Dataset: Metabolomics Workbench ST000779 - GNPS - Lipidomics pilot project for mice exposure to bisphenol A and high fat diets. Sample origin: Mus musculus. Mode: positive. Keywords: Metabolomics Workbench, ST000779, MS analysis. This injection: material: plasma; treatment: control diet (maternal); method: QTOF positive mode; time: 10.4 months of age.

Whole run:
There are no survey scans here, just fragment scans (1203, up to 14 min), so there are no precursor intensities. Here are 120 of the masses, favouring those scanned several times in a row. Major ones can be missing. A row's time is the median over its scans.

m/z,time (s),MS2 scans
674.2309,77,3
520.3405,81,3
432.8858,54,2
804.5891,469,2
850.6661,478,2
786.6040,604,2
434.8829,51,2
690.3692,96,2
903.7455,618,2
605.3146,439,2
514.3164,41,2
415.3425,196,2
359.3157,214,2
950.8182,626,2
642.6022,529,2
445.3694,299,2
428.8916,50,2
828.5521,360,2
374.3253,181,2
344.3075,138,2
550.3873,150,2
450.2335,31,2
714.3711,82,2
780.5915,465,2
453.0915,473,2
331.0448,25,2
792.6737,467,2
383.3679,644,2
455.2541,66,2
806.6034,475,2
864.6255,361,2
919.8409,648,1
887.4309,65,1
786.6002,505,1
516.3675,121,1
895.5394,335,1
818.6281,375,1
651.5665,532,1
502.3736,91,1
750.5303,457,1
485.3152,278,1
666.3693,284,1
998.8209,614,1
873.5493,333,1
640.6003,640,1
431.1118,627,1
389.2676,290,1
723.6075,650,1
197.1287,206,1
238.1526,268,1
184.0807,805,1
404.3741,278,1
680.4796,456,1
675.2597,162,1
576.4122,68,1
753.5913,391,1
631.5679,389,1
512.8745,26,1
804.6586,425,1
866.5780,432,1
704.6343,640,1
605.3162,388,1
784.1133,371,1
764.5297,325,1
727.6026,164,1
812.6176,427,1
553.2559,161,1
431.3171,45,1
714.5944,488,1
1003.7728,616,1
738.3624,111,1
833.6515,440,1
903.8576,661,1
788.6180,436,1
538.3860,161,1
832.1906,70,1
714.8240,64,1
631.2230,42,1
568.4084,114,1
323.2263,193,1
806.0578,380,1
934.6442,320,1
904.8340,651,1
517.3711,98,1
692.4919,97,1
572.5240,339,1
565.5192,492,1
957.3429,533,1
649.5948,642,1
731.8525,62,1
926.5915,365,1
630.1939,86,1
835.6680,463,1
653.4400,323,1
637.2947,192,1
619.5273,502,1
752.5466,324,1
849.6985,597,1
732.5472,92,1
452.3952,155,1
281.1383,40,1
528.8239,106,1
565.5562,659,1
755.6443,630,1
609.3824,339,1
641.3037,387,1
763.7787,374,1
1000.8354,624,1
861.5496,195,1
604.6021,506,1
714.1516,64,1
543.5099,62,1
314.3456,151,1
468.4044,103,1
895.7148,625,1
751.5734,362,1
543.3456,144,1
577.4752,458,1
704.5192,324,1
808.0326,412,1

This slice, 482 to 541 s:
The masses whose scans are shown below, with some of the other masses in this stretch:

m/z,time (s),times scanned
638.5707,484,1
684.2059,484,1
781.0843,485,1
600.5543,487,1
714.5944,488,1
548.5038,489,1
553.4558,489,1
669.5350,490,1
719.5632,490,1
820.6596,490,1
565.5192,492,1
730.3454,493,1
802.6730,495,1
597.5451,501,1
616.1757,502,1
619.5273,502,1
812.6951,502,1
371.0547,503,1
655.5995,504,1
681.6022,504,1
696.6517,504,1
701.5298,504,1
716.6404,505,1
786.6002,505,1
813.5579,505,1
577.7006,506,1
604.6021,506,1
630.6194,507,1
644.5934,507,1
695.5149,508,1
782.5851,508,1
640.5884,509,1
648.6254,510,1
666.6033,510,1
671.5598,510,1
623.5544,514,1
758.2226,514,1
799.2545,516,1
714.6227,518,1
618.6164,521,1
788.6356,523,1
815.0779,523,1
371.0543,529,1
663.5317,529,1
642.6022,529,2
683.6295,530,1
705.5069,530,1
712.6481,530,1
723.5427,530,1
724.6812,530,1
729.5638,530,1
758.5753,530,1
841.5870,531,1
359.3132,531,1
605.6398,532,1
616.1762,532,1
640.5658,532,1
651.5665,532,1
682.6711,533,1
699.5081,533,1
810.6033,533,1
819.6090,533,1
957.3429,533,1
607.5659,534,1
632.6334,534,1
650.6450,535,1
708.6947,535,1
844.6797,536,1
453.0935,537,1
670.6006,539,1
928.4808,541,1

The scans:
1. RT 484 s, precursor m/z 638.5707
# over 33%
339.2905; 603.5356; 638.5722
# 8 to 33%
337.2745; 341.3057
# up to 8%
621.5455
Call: [M+NH4]+ of DG 36:2, C39H72O5 (rule-based lipid annotation).
Peak assignments:
638.5722 = C39H76NO5+ precursor
621.5455 = C39H73O5+
603.5356 = C39H71O4+
341.3057 = C21H41O3+
339.2905 = C21H39O3+
337.2745 = C21H37O3+

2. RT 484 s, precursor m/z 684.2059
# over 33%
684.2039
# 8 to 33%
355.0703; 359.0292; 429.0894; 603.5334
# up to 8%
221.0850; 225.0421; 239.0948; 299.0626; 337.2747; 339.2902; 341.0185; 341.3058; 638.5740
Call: Reads as siloxane background ion. This scan alone may not settle the call. Confidence 0.93.

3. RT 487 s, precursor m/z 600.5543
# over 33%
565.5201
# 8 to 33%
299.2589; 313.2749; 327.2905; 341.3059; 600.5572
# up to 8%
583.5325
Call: Best ion formula, uncertain: C36H74NO5+.
Peak assignments:
600.5572 = C36H74NO5+ precursor
565.5201 = C36H69O4+
341.3059 = C21H41O3+
327.2905 = C20H39O3+
313.2749 = C19H37O3+
299.2589 = C18H35O3+

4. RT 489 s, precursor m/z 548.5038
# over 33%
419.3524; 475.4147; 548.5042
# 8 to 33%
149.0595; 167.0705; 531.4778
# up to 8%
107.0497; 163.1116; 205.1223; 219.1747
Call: Composition C35H66NO3+; not identified further. Confidence 1.00. Likely class: Fatty Acyls.
Peak assignments:
548.5042 = C35H66NO3+ precursor
531.4778 = C35H63O3+
475.4147 = C31H55O3+
419.3524 = C27H47O3+
167.0705 = C9H11O3+
163.1116 = C11H15O+
149.0595 = C9H9O2+
107.0497 = C7H7O+

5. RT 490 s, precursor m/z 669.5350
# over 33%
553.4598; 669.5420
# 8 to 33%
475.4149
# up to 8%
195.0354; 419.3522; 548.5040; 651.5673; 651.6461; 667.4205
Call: Formula candidates: C38H74N2O5P+, score 0.08.

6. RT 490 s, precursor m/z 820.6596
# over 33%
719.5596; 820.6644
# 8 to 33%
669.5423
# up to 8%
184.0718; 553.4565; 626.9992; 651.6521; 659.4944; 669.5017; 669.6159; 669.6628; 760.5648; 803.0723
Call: Best ion formula, uncertain: C47H91NNaO8+. Another ion of the same compound would help confirm this.

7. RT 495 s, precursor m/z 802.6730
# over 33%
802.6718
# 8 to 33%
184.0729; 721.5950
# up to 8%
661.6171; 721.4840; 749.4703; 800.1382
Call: [M+H]+ of PC O-38:1, C46H92NO7P (rule-based lipid annotation).
Peak assignments:
802.6718 = C46H93NO7P+ precursor
721.5950 = C44H82O5P+
184.0729 = C5H15NO4P+

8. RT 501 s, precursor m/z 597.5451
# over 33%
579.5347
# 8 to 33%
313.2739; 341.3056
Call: Ion C37H73O5+, likely [M+H]+ of C37H72O5; structure open. Confidence 1.00.
Peak assignments:
579.5347 = C37H71O4+
341.3056 = C21H41O3+
313.2739 = C19H37O3+

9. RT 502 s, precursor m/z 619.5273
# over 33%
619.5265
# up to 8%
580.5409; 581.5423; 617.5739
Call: Appears at about the same time as scan 8, and the two masses fit one molecule, C37H72O5, as [M+H]+ there and [M+Na]+ here. That would make the ion C37H72NaO5+.

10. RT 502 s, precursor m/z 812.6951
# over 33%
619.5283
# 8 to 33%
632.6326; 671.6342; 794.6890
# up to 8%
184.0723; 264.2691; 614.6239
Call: Best ion formula, uncertain: C48H94NO8+.

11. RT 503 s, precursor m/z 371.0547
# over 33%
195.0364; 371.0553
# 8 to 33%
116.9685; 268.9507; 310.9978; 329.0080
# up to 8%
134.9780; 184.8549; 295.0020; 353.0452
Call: Reads as metal adduct ion. Confidence 0.78.

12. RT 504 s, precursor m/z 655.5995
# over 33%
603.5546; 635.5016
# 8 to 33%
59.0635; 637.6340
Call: Best ion formula, uncertain: C42H80NaO3+. Another ion of the same compound would help confirm this. Some main peaks are unassigned, so the spectrum may be mixed.

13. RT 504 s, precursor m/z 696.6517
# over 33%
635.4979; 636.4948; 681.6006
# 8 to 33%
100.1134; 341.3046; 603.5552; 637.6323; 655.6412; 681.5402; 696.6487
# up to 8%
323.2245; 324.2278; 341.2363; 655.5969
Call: Best ion formula, uncertain: C43H86NO5+.

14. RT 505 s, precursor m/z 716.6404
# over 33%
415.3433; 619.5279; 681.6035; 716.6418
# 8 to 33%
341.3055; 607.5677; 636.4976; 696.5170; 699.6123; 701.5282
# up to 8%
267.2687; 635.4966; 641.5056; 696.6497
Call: Ion C42H86NO7+, likely [M+NH4]+ of C42H82O7; structure open. Confidence 1.00. Likely class: Glycerolipids.
Peak assignments:
716.6418 = C42H86NO7+ precursor
699.6123 = C42H83O7+
681.6035 = C42H81O6+
607.5677 = C39H75O4+
415.3433 = C24H47O5+
341.3055 = C21H41O3+
267.2687 = C18H35O+
Possible structures for C42H82O7 [M+NH4]+ (probability):
CCCCCCCCCCCCCCCCCC(=O)OCC(COCC(O)CO)OC(=O)CCCCCCCCCCCCCCCCC (0.08)
CC(C)CCCCCCCCCCCCCCC(=O)OCC(COCC(O)CO)OC(=O)CCCCCCCCCCCCCCC(C)C (0.06)
CCCCCCCCCCCCCCCCCC(=O)OCC(COC(=O)CCCCCCCCCCCCCCCCC)OCC(O)CO (in silico) (0.04)
CCCCCCCCCCCCCCCCCC(=O)OCC(O)COCC(CO)OC(=O)CCCCCCCCCCCCCCCCC (0.03)
CCCCCCCCCCCCCCCCCC(=O)OCC(O)COCC(O)COC(=O)CCCCCCCCCCCCCCCCC (0.03)
not listed (0.76)

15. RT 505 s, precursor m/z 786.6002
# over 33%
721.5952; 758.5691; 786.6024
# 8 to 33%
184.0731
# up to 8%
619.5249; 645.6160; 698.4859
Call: Best ion formula, uncertain: C44H85NO8P+.

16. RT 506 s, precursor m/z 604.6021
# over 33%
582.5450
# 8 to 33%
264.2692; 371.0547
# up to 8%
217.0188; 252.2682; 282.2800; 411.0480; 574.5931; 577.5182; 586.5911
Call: Best ion formula, uncertain: C40H78NO2+.

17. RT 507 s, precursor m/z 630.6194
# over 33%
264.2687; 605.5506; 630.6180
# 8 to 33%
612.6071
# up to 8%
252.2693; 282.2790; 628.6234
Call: Composition C42H80NO2+; not identified further.

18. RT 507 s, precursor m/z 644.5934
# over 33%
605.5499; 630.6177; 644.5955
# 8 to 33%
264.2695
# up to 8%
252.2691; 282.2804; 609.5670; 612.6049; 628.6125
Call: Best ion formula, uncertain: C40H79NNaO3+. This scan alone may not settle the call.

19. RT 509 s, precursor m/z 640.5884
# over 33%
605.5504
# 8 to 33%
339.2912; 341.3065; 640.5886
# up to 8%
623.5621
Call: Ion C39H78NO5+, likely [M+NH4]+ of C39H74O5; structure open. Confidence 1.00. Likely class: Glycerolipids.
Peak assignments:
640.5886 = C39H78NO5+ precursor
605.5504 = C39H73O4+
341.3065 = C21H41O3+
339.2912 = C21H39O3+

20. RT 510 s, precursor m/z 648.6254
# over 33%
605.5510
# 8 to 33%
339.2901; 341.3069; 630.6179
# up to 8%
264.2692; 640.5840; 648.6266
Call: Best ion formula, uncertain: C42H82NO3+. Some main peaks are unassigned, so the spectrum may be mixed.

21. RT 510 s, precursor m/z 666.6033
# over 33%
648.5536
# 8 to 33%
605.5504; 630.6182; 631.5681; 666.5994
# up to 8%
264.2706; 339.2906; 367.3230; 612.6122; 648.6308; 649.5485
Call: Best ion formula, uncertain: C41H80NO5+. Some main peaks are unassigned, so the spectrum may be mixed.

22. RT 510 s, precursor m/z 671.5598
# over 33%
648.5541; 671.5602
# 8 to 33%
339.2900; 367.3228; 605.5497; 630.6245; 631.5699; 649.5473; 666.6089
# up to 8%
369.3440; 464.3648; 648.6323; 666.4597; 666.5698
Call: Best ion formula, uncertain: C41H76NaO5+. Another ion of the same compound would help confirm this.

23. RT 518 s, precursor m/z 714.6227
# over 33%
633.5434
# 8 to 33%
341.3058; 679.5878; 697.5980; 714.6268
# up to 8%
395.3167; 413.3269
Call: Mass differences fit H2O + NH3 to 679.5878. Formula candidates: C42H84NO7+, score 0.70. Under C42H84NO7+: peaks explained: 697.5980 C42H81O7+, 679.5878 C42H79O6+, 633.5434 C40H73O5+, 413.3269 C24H45O5+, 341.3058 C21H41O3+.

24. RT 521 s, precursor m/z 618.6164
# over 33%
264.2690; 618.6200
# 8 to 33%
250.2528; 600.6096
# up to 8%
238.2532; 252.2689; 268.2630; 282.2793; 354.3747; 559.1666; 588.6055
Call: Level 3: Cer 41:1;O2 | C41H81NO3 | [M+H-H2O]+. Only the total of carbons and double bonds is known.
Peak assignments:
618.6200 = C41H80NO2+ precursor
600.6096 = C41H78NO+
282.2793 = C18H36NO+
264.2690 = C18H34N+
252.2689 = C17H34N+
250.2528 = C17H32N+

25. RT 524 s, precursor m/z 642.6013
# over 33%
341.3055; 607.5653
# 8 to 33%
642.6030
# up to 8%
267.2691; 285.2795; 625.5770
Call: Lipid: DG 18:0_18:0 (C39H76O5, [M+NH4]+).
Peak assignments:
642.6030 = C39H80NO5+ precursor
625.5770 = C39H77O5+
607.5653 = C39H75O4+
341.3055 = C21H41O3+

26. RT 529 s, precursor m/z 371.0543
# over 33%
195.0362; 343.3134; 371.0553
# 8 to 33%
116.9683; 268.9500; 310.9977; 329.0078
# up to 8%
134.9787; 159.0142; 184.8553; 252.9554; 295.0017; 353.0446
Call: Reads as metal adduct ion. Confidence 0.78.

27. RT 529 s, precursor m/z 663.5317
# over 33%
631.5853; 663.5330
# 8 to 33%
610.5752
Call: Appears at about the same time as scan 25, and together they fit one molecule, C39H76O5, as [M+NH4]+ there and [M+K]+ here. So this ion is probably C39H76KO5+.

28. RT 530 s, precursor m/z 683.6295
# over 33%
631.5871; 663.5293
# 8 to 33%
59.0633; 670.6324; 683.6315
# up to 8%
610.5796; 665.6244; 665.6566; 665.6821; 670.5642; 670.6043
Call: Reads as inorganic or metal-containing ion. Confidence 0.80.

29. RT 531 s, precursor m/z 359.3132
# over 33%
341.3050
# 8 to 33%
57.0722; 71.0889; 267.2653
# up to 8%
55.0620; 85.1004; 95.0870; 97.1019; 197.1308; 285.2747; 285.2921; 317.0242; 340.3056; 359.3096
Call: By mass alone: 97.1019 C7H13+.

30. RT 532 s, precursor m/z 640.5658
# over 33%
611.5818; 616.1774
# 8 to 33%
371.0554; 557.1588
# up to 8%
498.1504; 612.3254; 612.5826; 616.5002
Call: Best ion formula, uncertain: C42H74NO3+. This scan alone may not settle the call. Some main peaks are unassigned, so the spectrum may be mixed.

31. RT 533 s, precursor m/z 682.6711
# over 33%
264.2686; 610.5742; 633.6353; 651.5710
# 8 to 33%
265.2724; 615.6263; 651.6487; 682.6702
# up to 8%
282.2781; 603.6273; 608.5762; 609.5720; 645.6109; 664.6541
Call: Best ion formula, uncertain: C43H88NO4+. Some main peaks are unassigned, so the spectrum may be mixed.

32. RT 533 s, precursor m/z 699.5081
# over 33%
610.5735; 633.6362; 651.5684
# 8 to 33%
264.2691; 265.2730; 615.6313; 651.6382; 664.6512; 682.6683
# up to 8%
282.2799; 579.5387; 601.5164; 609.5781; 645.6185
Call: Reads as inorganic or metal-containing ion. Confidence 0.65.

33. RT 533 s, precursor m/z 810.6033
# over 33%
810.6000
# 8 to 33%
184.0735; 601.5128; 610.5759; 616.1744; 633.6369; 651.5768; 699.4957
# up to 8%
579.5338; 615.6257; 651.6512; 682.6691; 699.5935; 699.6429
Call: PC 38:4, C46H84NO8P, [M+H]+; phosphatidylcholine by its class-specific fragments.
Peak assignments:
810.6000 = C46H85NO8P+ precursor
699.5935 = C45H79O5+
699.4957 = C39H72O8P+
610.5759 = C38H76NO4+
579.5338 = C37H71O4+
184.0735 = C5H15NO4P+

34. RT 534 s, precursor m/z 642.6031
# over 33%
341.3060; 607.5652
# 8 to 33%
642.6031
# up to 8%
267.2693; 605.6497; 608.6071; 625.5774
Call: Lipid: DG 18:0_18:0 (C39H76O5, [M+NH4]+).
Peak assignments:
642.6031 = C39H80NO5+ precursor
625.5774 = C39H77O5+
607.5652 = C39H75O4+
341.3060 = C21H41O3+

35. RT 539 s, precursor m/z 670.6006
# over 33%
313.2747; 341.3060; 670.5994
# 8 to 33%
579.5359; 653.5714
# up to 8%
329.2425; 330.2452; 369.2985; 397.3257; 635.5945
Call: Best ion formula, uncertain: C40H80NO6+.
Peak assignments:
670.5994 = C40H80NO6+ precursor
653.5714 = C40H77O6+
579.5359 = C37H71O4+
341.3060 = C21H41O3+
313.2747 = C19H37O3+

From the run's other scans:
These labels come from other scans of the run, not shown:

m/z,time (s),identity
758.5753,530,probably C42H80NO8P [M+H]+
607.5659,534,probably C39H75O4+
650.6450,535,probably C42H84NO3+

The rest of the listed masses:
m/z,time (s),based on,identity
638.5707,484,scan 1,"DG 36:2, C39H72O5 [M+NH4]+"
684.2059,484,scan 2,probably a siloxane background ion
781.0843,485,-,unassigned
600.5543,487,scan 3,tentatively C36H74NO5+
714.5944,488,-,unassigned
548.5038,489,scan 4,C35H66NO3+
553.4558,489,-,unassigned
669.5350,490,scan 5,unassigned
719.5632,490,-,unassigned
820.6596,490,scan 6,tentatively C47H91NNaO8+
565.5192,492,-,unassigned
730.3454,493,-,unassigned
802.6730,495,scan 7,"PC O-38:1, C46H92NO7P [M+H]+"
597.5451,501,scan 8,probably C37H72O5 [M+H]+
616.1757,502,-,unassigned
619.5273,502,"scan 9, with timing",probably [M+Na]+ of the molecule that gives 597.5451 (C37H72O5)
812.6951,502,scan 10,tentatively C48H94NO8+
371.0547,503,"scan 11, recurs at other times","probably a metal adduct ion (perhaps background, or a peak's tail)"
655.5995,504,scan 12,tentatively C42H80NaO3+ (the spectrum may be mixed)
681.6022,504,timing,probably [M+H-H2O]+ of the molecule that gives 716.6404 (C42H82O7)
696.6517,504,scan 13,tentatively C43H86NO5+
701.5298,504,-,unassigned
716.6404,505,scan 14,probably C42H82O7 [M+NH4]+
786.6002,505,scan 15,tentatively C44H85NO8P+
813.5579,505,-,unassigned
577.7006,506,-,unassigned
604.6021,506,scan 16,tentatively C40H78NO2+
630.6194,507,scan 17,probably C42H80NO2+
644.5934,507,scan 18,tentatively C40H79NNaO3+
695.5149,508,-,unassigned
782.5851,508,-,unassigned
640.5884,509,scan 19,probably C39H74O5 [M+NH4]+
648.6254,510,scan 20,tentatively C42H82NO3+ (the spectrum may be mixed)
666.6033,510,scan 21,tentatively C41H80NO5+ (the spectrum may be mixed)
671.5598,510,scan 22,tentatively C41H76NaO5+
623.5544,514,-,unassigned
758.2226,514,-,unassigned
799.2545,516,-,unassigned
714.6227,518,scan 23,unassigned
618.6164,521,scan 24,"Cer 41:1;O2, C41H81NO3 [M+H-H2O]+"
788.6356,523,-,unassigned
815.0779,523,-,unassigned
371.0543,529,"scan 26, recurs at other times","probably a metal adduct ion (perhaps background, or a peak's tail)"
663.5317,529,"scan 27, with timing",probably [M+K]+ of the molecule that gives 642.6022 (DG 18:0_18:0)
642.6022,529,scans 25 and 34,"DG 18:0_18:0, C39H76O5 [M+NH4]+"
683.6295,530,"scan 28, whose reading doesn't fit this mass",unassigned
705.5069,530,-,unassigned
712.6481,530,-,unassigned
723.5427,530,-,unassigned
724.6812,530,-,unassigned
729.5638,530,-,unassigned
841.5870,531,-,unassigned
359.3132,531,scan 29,unassigned
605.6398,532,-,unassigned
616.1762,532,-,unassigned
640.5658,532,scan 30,tentatively C42H74NO3+ (the spectrum may be mixed)
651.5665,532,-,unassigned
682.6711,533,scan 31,tentatively C43H88NO4+ (the spectrum may be mixed)
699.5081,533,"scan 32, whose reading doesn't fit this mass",unassigned
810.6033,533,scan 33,"PC 38:4, C46H84NO8P [M+H]+"
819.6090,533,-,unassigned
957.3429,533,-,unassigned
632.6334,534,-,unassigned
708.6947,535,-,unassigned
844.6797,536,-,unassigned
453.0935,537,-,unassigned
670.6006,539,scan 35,tentatively C40H80NO6+
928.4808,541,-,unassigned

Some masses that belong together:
- At 501 s, 2 masses probably come from one molecule, C37H72O5: 597.5451 [M+H]+ and 619.5273 [M+Na]+.
- At 505 s, 2 masses probably come from one molecule, C42H82O7: 716.6404 [M+NH4]+ and 681.6022 [M+H-H2O]+.
- At 529 s, 2 masses probably come from one molecule, DG 18:0_18:0 (C39H76O5): 642.6022 [M+NH4]+ and 663.5317 [M+K]+.